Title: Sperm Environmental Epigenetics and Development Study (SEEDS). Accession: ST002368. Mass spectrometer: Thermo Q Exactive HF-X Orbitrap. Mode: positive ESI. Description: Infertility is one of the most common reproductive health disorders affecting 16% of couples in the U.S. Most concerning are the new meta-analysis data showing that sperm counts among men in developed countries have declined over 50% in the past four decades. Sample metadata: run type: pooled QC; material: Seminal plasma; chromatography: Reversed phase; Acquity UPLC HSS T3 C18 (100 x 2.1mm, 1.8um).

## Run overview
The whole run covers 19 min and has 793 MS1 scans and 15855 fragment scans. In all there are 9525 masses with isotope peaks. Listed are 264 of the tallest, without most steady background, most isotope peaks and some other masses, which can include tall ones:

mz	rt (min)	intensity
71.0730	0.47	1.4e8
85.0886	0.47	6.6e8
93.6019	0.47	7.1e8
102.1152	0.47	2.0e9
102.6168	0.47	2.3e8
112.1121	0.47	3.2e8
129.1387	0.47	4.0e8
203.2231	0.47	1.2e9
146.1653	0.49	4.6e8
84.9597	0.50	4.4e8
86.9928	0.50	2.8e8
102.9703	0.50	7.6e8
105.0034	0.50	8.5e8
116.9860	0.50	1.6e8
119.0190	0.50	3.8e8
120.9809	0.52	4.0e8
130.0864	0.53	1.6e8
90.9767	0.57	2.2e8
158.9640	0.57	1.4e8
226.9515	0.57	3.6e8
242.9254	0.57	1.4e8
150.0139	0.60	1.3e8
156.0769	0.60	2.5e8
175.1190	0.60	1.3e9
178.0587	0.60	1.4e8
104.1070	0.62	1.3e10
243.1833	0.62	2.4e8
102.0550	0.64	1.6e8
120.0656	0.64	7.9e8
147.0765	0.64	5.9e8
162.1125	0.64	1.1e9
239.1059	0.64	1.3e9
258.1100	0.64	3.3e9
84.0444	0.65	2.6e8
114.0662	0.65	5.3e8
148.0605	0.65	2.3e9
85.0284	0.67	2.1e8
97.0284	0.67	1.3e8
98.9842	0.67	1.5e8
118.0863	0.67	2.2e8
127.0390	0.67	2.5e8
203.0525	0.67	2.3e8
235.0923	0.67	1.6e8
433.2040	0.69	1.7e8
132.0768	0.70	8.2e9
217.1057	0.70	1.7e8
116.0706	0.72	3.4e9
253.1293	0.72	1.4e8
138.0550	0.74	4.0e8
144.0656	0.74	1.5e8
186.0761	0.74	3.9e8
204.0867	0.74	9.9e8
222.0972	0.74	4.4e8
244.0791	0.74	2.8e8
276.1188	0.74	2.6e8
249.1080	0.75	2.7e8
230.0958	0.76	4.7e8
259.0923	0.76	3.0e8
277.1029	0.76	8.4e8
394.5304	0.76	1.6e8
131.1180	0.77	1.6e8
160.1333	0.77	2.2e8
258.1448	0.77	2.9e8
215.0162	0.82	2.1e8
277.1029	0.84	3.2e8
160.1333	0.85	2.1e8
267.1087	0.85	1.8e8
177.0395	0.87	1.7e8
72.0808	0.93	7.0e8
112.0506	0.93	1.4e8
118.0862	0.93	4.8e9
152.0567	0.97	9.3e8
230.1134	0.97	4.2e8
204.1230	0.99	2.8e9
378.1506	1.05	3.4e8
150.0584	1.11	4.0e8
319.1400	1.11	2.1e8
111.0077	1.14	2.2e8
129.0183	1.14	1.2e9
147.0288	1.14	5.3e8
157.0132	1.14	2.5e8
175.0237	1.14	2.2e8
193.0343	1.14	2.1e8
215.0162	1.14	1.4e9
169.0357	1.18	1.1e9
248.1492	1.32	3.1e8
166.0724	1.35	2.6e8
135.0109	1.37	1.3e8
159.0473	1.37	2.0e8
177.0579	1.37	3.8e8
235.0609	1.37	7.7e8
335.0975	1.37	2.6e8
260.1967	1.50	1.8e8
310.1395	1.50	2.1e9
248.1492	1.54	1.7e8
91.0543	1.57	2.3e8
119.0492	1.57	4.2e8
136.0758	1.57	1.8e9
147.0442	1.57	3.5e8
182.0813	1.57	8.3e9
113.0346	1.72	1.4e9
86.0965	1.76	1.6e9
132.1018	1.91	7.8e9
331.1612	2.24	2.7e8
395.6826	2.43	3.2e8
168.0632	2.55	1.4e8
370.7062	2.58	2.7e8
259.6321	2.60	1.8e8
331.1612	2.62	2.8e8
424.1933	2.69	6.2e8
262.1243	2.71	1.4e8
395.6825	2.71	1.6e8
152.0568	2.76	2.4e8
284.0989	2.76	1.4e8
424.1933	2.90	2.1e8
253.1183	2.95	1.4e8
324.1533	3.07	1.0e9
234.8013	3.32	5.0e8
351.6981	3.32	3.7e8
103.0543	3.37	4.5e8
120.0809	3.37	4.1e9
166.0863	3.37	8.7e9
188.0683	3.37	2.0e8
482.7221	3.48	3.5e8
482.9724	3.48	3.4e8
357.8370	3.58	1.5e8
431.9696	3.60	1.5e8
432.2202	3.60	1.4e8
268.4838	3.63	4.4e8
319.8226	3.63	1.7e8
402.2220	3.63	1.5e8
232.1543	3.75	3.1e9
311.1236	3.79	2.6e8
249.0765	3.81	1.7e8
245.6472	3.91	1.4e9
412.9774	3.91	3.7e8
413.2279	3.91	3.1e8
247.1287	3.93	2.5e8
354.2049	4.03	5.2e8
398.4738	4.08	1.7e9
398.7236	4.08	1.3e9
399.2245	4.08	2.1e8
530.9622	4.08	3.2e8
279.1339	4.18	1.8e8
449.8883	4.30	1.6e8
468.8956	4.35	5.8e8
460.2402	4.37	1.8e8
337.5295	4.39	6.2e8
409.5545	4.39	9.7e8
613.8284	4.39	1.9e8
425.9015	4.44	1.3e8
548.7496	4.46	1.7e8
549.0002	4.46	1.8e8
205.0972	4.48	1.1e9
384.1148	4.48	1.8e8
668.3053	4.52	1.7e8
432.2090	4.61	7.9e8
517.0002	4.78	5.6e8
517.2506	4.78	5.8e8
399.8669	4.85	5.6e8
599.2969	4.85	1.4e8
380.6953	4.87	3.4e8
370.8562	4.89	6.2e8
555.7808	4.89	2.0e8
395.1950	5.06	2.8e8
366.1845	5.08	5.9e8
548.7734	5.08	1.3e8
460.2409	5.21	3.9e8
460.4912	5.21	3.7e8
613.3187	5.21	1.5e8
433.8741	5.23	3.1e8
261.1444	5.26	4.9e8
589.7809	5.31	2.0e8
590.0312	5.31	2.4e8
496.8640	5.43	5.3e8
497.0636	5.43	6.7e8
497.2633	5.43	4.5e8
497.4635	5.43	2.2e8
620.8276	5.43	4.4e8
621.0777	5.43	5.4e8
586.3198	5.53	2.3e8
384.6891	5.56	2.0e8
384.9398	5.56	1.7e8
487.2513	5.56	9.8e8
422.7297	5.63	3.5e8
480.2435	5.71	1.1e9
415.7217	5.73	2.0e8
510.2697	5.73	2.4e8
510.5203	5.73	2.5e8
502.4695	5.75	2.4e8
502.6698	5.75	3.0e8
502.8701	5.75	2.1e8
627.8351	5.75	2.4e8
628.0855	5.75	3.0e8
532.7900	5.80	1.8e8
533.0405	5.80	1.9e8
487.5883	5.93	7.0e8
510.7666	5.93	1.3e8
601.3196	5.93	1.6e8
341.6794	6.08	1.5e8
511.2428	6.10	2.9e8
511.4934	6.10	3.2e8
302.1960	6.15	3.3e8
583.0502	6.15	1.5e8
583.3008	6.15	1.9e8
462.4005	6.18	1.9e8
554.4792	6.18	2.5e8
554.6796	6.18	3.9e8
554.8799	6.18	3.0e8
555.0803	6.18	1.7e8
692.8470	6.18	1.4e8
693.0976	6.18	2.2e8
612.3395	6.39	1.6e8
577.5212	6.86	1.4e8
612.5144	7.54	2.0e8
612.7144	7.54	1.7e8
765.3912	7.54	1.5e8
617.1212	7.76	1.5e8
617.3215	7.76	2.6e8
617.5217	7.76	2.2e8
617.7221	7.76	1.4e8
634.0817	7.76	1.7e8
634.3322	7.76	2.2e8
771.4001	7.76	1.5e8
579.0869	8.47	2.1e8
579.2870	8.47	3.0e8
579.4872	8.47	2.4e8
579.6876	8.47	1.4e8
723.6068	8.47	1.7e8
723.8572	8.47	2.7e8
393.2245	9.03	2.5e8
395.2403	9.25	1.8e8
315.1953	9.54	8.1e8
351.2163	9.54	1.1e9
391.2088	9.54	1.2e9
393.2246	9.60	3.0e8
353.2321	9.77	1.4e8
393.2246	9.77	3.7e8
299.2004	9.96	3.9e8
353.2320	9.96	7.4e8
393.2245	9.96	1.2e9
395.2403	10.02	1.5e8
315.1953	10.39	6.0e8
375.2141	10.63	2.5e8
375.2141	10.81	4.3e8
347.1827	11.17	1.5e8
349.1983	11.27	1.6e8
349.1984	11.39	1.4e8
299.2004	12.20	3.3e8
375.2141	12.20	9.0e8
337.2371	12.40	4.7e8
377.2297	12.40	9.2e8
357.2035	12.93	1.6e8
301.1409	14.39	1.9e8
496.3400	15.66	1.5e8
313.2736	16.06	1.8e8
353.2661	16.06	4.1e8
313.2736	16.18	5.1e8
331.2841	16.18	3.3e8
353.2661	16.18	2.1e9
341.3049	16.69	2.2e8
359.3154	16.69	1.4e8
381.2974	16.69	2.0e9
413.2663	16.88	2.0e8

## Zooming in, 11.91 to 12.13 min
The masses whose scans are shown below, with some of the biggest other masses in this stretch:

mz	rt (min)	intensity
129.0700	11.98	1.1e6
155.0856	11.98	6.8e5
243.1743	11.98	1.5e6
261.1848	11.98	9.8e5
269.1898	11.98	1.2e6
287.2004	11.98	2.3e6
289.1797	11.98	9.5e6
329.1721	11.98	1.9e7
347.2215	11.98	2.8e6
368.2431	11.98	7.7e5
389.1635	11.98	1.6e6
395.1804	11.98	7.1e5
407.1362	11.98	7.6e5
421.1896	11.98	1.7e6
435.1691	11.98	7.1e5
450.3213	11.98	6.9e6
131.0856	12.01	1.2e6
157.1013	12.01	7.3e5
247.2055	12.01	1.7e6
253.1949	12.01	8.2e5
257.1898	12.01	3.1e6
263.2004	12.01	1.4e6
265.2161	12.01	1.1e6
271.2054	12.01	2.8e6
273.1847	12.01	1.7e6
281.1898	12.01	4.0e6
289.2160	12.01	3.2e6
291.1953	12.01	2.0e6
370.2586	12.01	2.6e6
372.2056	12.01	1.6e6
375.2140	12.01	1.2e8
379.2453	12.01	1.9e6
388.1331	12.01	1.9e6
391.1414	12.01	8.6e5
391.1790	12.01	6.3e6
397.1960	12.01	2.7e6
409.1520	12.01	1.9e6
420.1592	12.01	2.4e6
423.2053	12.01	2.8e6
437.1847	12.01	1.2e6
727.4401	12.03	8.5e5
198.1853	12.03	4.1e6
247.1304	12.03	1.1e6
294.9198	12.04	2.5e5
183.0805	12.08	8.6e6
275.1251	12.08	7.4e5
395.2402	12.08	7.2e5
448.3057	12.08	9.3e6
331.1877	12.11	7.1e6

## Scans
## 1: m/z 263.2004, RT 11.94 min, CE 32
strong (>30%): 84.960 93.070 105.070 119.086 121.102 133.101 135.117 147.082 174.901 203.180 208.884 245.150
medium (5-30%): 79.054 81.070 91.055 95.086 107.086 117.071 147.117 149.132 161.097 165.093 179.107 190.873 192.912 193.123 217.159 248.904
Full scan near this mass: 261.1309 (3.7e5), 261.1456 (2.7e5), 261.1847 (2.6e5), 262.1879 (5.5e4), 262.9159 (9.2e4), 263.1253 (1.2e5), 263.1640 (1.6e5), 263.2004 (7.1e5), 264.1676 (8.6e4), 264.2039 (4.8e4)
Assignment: Mass differences fit C2H6O to 217.159, C2H4O2 to 203.180. Low-mass fragments fit 149.132 C11H17+, 147.117 C11H15+, 135.117 C10H15+, 133.101 C10H13+, 119.086 C9H11+, 107.086 C8H11+, 105.070 C8H9+, 95.086 C7H11+, 93.070 C7H9+, 91.055 C7H7+, 81.070 C6H9+, 79.054 C6H7+. No formula scored well. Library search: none.

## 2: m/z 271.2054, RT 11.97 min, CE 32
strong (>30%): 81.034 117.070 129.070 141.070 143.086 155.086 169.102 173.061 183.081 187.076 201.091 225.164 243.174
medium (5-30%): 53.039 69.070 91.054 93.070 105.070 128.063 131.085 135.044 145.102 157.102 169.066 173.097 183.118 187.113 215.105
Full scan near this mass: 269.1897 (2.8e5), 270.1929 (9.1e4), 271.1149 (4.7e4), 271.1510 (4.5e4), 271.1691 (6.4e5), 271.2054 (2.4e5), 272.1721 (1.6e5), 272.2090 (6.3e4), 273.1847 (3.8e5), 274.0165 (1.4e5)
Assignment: Composition C19H27O+; not identified further. This scan alone may not settle the call. Estimated probability 0.98. The spectrum may be mixed.
Peak assignments:
- 225.164: C17H21+ loss of C2H6O
- 183.118: C14H15+ loss of C5H12O
- 173.097: C12H13O+ loss of C7H14
- 169.102: C13H13+
- 157.102: C12H13+
- 155.086: C12H11+
- 145.102: C11H13+
- 143.086: C11H11+
- 141.070: C11H9+
- 131.085: C10H11+
- 129.070: C10H9+
- 128.063: C10H8+•
- 117.070: C9H9+
- 105.070: C8H9+
- 93.070: C7H9+
- 91.054: C7H7+
- 81.034: C5H5O+
- 69.070: C5H9+
- 53.039: C4H5+

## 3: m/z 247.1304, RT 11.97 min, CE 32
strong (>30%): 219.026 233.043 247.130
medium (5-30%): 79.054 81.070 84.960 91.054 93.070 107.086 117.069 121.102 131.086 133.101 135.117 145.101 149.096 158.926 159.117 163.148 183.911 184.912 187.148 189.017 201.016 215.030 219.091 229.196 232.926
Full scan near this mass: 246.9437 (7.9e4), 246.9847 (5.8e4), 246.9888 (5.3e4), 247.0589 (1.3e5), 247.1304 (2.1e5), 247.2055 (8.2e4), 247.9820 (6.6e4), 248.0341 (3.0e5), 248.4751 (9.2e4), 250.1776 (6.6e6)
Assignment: Best ion formula, uncertain: C11H15N6O+. The call may need more than this one scan. The spectrum may be mixed.

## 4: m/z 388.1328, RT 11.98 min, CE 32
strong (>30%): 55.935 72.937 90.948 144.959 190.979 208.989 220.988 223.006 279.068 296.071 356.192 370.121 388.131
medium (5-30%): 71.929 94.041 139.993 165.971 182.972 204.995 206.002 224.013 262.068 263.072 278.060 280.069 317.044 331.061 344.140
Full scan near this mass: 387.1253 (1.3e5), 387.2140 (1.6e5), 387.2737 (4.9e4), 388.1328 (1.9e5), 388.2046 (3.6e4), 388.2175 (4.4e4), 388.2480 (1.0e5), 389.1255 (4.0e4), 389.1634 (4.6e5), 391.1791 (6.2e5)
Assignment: Reads as iron adduct ion (FeC17H31NO3Cl+). Estimated probability 0.81.

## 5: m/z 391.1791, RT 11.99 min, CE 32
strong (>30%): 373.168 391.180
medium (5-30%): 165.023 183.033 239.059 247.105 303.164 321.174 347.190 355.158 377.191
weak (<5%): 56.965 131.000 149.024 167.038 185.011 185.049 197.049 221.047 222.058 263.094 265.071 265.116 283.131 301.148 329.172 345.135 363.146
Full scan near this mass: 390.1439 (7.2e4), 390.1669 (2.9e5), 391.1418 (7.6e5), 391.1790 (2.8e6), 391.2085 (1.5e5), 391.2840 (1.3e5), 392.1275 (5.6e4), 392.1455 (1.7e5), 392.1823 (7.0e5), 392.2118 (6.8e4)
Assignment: Reads as metal adduct ion. Estimated probability 0.56.

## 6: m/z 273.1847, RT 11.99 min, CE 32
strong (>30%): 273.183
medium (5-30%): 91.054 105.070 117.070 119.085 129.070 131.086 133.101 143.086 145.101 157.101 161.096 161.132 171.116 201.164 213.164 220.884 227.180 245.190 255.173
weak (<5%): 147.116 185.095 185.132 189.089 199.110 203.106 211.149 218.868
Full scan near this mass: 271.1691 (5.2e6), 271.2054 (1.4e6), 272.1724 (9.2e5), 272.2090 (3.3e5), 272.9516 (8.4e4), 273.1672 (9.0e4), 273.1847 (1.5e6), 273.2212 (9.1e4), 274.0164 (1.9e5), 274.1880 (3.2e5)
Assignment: Mass differences fit H2O to 255.173, CO to 245.190, CH2O2 to 227.180, C2H4O2 to 213.164. Low-mass fragments fit 161.132 C12H17+, 161.096 C11H13O+, 157.101 C12H13+, 145.101 C11H13+, 143.086 C11H11+, 133.101 C10H13+, 131.086 C10H11+, 129.070 C10H9+, 119.085 C9H11+, 117.070 C9H9+, 105.070 C8H9+, 91.054 C7H7+. No formula scored well. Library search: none.

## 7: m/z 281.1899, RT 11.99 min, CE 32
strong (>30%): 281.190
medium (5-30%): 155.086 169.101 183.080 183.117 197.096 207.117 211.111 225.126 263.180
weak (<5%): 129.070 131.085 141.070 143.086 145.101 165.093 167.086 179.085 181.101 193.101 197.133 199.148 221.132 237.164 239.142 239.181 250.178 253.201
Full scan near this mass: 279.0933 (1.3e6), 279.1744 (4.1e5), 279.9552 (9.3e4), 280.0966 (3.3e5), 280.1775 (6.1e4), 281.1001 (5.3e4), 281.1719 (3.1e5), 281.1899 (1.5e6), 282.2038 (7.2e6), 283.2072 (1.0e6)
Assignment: [M+H-2H2O]+ of C20H28O3; a weak lead is 15-deoxy-PGJ2, CCCCCC=CC=C1C(=O)C=CC1CC=CCCCC(=O)O or something close to it. Estimated probability 0.52.
Ranked candidates for C20H28O3 [M+H-2H2O]+:
- 15-deoxy-PGJ2, CCCCCC=CC=C1C(=O)C=CC1CC=CCCCC(=O)O: 21%
- other: 79%
Peak assignments:
- 281.190: C20H25O+ (precursor)
- 263.180: C20H23+ loss of H2O
- 237.164: C18H21+ loss of C2H4O
- 221.132: C17H17+ loss of C3H8O
- 211.111: C15H15O+ loss of C5H10
- 207.117: C16H15+ loss of C4H10O
- 199.148: C15H19+ loss of C5H6O
- 197.133: C15H17+ loss of C5H8O
- 197.096: C14H13O+ loss of C6H12
- 193.101: C15H13+ loss of C5H12O
- 183.117: C14H15+ loss of C6H10O
- 183.080: C13H11O+ loss of C7H14
- 181.101: C14H13+
- 179.085: C14H11+
- 169.101: C13H13+
- 167.086: C13H11+
- 155.086: C12H11+
- 145.101: C11H13+
- 143.086: C11H11+
- 141.070: C11H9+
- 131.085: C10H11+
- 129.070: C10H9+

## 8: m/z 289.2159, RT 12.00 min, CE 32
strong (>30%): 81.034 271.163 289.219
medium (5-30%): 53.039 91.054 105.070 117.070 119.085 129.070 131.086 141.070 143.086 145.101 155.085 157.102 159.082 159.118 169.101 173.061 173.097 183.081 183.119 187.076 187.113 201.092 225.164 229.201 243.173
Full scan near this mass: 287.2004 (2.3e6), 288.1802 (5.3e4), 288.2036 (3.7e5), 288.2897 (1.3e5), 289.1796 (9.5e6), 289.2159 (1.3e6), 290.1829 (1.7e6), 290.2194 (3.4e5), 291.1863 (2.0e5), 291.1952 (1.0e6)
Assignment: Low-mass fragments fit 157.102 C12H13+, 145.101 C11H13+, 143.086 C11H11+, 131.086 C10H11+, 129.070 C10H9+, 119.085 C9H11+, 117.070 C9H9+, 105.070 C8H9+, 91.054 C7H7+, 81.034 C5H5O+, 53.039 C4H5+. No formula scored well. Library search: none. The spectrum may be mixed.

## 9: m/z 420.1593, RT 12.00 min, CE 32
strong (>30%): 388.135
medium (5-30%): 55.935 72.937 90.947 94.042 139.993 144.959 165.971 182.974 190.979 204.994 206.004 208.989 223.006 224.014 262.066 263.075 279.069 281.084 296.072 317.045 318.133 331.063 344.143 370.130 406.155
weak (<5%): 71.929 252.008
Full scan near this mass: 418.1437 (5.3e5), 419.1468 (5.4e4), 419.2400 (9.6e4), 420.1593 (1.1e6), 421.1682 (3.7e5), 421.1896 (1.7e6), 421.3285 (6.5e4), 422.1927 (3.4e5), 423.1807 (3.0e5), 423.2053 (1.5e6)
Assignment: Reads as iron adduct ion (FeC18H35NO4Cl+). Estimated probability 0.81.

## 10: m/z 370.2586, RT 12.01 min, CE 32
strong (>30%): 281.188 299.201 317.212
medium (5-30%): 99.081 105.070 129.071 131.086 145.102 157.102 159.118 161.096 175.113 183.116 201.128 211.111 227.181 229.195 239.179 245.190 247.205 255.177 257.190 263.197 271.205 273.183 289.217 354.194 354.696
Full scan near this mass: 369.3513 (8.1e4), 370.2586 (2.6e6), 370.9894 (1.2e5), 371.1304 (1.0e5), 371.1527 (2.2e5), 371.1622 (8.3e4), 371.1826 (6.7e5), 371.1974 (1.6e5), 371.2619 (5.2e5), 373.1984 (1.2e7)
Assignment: [M+NH4]+ of C20H32O5; probably Prostaglandin E2, CCCCCC(O)C=CC1C(O)CC(=O)C1CC=CCCCC(=O)O or a near isomer. Estimated probability 0.82. Likely class: Fatty Acyls.
Ranked candidates for C20H32O5 [M+NH4]+:
- Prostaglandin E2, CCCCCC(O)C=CC1C(O)CC(=O)C1CC=CCCCC(=O)O: 48%
- CCCCCC=CCC1C(=O)CC(O)C1C=CC(O)CCCC(=O)O: 9%
- other: 43%
Peak assignments:
- 317.212: C20H29O3+ loss of 2 H2O + NH3
- 299.201: C20H27O2+
- 289.217: C19H29O2+
- 257.190: C18H25O+
- 245.190: C17H25O+
- 229.195: C17H25+
- 201.128: C14H17O+
- 175.113: C12H15O+
- 161.096: C11H13O+
- 159.118: C12H15+
- 145.102: C11H13+
- 131.086: C10H11+
- 129.071: C10H9+
- 105.070: C8H9+
- 99.081: C6H11O+

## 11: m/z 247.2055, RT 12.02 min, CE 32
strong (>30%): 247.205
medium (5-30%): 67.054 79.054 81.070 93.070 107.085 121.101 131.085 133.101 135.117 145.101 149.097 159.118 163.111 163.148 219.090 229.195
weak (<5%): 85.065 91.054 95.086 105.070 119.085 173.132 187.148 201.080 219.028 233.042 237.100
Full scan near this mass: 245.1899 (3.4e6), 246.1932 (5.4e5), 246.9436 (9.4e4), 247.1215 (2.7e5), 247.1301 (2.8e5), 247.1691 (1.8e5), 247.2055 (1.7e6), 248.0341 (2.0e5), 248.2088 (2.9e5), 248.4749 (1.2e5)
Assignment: Composition C17H27O+; not identified further. Estimated probability 1.00.
Peak assignments:
- 247.205: C17H27O+ (precursor)
- 229.195: C17H25+ loss of H2O
- 187.148: C14H19+ loss of C3H8O
- 173.132: C13H17+ loss of C4H10O
- 163.148: C12H19+ loss of C5H8O
- 163.111: C11H15O+ loss of C6H12
- 159.118: C12H15+ loss of C5H12O
- 149.097: C10H13O+ loss of C7H14
- 145.101: C11H13+
- 135.117: C10H15+
- 133.101: C10H13+
- 131.085: C10H11+
- 121.101: C9H13+
- 119.085: C9H11+
- 107.085: C8H11+
- 105.070: C8H9+
- 95.086: C7H11+
- 93.070: C7H9+
- 91.054: C7H7+
- 85.065: C5H9O+
- 81.070: C6H9+
- 79.054: C6H7+
- 67.054: C5H7+

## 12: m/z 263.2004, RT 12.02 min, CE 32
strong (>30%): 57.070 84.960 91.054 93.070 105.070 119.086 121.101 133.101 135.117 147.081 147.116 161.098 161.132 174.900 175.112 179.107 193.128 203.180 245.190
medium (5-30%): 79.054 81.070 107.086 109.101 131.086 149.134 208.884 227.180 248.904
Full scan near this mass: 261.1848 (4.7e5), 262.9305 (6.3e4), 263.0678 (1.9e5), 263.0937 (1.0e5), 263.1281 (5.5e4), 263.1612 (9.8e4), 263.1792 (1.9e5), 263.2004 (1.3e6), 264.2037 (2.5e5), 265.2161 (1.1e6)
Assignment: Mass differences fit H2O to 245.190, 2 H2O to 227.180, C2H4O2 to 203.180. Tentative formulas, best first: C17H27O2+, score 0.92. Under C17H27O2+: assigned product ions: 245.190 C17H25O+, 227.180 C17H23+, 203.180 C15H23+, 179.107 C11H15O2+, 175.112 C12H15O+, 161.132 C12H17+, 147.116 C11H15+, 147.081 C10H11O+, 135.117 C10H15+, 133.101 C10H13+, 131.086 C10H11+, 121.101 C9H13+, 119.086 C9H11+, 109.101 C8H13+, 107.086 C8H11+, 105.070 C8H9+, 93.070 C7H9+, 91.054 C7H7+, 81.070 C6H9+, 79.054 C6H7+, 57.070 C4H9+. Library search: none.

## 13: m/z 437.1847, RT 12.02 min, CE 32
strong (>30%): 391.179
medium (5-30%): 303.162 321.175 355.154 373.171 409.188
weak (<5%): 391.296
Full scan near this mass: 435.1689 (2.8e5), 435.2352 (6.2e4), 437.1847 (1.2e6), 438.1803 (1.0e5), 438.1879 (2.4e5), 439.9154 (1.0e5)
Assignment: Mass differences fit CH2O2 to 391.179. Tentative formulas, best first: C21H30N2O6P+, score 0.10. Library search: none.

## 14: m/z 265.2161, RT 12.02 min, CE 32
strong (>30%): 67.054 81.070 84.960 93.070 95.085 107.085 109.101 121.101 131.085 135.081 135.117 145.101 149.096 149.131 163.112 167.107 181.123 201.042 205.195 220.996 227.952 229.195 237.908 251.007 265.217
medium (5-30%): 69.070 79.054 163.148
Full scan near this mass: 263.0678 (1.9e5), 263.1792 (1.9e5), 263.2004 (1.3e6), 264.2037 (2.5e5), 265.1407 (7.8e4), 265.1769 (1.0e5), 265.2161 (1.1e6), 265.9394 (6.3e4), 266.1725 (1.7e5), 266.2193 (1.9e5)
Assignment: Composition C17H29O2+; not identified further. This scan alone may not settle the call. Estimated probability 0.98.
Peak assignments:
- 265.217: C17H29O2+ (precursor)
- 229.195: C17H25+ loss of 2 H2O
- 205.195: C15H25+ loss of C2H4O2
- 181.123: C11H17O2+ loss of C6H12
- 167.107: C10H15O2+ loss of C7H14
- 163.148: C12H19+
- 163.112: C11H15O+
- 149.096: C10H13O+
- 145.101: C11H13+
- 135.117: C10H15+
- 135.081: C9H11O+
- 131.085: C10H11+
- 121.101: C9H13+
- 109.101: C8H13+
- 107.085: C8H11+
- 95.085: C7H11+
- 93.070: C7H9+
- 81.070: C6H9+
- 79.054: C6H7+
- 69.070: C5H9+
- 67.054: C5H7+

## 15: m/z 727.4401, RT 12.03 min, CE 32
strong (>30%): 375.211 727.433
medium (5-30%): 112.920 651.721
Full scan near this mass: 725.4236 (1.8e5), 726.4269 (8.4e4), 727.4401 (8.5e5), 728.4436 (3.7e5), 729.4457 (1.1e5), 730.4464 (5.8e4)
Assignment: Best ion formula, uncertain: C40H64NaO10+. Estimated probability 0.81.
Peak assignments:
- 727.433: C40H64NaO10+ (precursor)
- 375.211: C29H27+

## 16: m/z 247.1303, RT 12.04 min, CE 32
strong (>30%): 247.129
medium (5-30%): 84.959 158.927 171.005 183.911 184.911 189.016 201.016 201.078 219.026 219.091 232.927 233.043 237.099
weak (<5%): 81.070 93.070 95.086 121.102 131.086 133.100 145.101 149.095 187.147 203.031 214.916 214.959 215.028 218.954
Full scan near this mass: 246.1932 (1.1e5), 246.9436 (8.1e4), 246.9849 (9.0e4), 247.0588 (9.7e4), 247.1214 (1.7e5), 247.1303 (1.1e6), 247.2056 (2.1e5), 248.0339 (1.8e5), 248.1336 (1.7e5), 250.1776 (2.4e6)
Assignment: Low-mass fragments fit 121.102 C9H13+, 95.086 C7H11+, 93.070 C7H9+, 81.070 C6H9+. No formula scored well. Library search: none.

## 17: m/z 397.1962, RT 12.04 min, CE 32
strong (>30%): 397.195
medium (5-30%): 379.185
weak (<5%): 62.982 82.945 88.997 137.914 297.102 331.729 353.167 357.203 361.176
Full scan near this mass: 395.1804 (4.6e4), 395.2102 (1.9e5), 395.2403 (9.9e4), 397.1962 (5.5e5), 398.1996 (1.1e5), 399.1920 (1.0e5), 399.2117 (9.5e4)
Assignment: Elutes with scan 10, and the two masses fit one molecule, C20H32O5, as [M+NH4]+ there and [M+2Na-H]+ here. Going by this scan only: Mass differences fit H2O to 379.185, 2 H2O to 361.176. No formula scored well. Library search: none.

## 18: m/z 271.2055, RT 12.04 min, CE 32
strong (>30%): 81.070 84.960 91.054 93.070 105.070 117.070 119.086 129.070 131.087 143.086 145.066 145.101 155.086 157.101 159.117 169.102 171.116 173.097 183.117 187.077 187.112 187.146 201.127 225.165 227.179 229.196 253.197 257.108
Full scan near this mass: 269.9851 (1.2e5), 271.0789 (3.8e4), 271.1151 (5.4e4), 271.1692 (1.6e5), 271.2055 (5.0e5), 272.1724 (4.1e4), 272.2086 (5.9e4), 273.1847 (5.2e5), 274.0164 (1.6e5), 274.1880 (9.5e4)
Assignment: Mass differences fit C2H2O to 229.196. Low-mass fragments fit 171.116 C13H15+, 169.102 C13H13+, 159.117 C12H15+, 157.101 C12H13+, 155.086 C12H11+, 145.101 C11H13+, 143.086 C11H11+, 129.070 C10H9+, 119.086 C9H11+, 117.070 C9H9+, 105.070 C8H9+, 93.070 C7H9+, 91.054 C7H7+, 81.070 C6H9+. No formula scored well. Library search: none.

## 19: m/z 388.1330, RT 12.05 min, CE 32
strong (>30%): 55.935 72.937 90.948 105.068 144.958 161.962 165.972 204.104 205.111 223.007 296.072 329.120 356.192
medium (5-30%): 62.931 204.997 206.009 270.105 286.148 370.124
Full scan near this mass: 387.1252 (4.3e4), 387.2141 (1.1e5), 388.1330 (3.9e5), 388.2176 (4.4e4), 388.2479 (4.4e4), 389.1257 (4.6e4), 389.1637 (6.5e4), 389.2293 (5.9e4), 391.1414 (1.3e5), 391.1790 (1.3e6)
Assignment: Reads as iron adduct ion (FeC17H31NO3Cl+). This scan alone may not settle the call. Estimated probability 0.79.

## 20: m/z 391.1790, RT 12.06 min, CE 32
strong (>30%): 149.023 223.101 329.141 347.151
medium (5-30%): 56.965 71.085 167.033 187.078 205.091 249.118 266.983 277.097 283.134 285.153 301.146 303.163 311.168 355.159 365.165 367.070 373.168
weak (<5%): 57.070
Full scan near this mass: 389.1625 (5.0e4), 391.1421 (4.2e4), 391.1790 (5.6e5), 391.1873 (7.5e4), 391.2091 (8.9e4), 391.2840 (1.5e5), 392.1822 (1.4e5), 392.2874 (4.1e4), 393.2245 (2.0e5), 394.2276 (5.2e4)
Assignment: Mass differences fit H2O to 373.168. Low-mass fragments fit 71.085 C5H11+. No formula scored well. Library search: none.

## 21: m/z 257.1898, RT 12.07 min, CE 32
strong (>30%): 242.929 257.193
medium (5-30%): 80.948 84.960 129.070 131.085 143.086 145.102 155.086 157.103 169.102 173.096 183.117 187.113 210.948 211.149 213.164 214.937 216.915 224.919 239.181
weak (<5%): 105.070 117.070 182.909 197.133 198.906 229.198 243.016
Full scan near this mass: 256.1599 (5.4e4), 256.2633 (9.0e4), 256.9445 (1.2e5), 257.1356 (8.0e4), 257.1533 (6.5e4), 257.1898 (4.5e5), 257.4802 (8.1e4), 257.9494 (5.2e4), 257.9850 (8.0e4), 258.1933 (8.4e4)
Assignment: Comes out with scan 10, which has this ion among its fragments, so it may be a piece broken off in the ion source. From this scan alone: Low-mass fragments fit 155.086 C12H11+, 143.086 C11H11+, 131.085 C10H11+, 129.070 C10H9+, 117.070 C9H9+, 105.070 C8H9+. No formula scored well. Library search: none. The spectrum may be mixed.

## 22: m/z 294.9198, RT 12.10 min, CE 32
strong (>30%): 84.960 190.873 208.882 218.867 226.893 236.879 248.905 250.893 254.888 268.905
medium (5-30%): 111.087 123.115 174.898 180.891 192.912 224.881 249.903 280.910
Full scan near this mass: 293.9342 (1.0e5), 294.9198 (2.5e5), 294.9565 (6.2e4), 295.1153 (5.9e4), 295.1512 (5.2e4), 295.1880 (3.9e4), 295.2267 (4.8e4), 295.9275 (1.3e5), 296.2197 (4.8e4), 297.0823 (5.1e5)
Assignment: Reads as inorganic or metal-containing ion. Estimated probability 0.80. The spectrum may be mixed.

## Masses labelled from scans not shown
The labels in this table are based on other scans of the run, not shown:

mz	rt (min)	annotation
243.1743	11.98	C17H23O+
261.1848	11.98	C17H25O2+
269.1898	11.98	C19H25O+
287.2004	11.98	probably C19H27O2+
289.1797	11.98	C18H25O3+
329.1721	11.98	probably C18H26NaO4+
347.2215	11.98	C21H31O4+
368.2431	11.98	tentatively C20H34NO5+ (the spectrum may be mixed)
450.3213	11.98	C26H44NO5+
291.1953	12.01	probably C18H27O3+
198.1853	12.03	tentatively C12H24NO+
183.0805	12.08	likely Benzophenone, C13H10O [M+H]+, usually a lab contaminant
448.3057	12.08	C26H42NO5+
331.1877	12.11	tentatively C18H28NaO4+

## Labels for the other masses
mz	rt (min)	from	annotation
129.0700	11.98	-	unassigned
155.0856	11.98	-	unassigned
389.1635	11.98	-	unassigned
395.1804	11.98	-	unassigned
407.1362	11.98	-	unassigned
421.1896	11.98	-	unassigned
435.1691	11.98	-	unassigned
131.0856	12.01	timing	probably an in-source fragment of the molecule that gives 370.2586 (likely Prostaglandin E2 or an isomer)
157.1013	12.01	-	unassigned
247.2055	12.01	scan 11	C17H27O+
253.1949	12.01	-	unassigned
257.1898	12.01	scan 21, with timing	probably an in-source fragment of the molecule that gives 370.2586 (likely Prostaglandin E2 or an isomer)
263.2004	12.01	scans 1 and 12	unassigned
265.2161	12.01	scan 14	probably C17H29O2+
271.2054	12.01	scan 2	probably C19H27O+ (the spectrum may be mixed)
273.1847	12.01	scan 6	unassigned
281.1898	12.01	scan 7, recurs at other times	tentatively 15-deoxy-PGJ2 or an isomer, C20H28O3 [M+H-2H2O]+ (perhaps background, or a peak's tail)
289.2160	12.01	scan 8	unassigned
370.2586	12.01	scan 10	likely Prostaglandin E2 or an isomer, C20H32O5 [M+NH4]+
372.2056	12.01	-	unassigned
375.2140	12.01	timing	probably [M+Na]+ of the molecule that gives 370.2586 (likely Prostaglandin E2 or an isomer)
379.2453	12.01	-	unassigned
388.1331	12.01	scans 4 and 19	probably an iron adduct ion
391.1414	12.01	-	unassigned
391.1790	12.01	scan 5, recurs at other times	probably a metal adduct ion (perhaps background, or a peak's tail)
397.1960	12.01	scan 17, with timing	probably [M+2Na-H]+ of the molecule that gives 370.2586 (likely Prostaglandin E2 or an isomer)
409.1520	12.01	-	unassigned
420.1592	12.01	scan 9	probably an iron adduct ion
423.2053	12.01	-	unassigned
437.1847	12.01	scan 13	unassigned
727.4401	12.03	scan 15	tentatively C40H64NaO10+
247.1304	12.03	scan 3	tentatively C11H15N6O+ (the spectrum may be mixed)
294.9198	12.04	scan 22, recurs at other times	probably an inorganic or metal-containing ion (perhaps background, or a peak's tail)
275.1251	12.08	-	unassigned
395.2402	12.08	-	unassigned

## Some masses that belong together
- At 12.01 min, 5 masses probably come from one molecule, likely Prostaglandin E2 or an isomer (C20H32O5): 370.2586 [M+NH4]+, 375.2140 [M+Na]+, 397.1960 [M+2Na-H]+, 131.0856 fragment and 257.1898 fragment.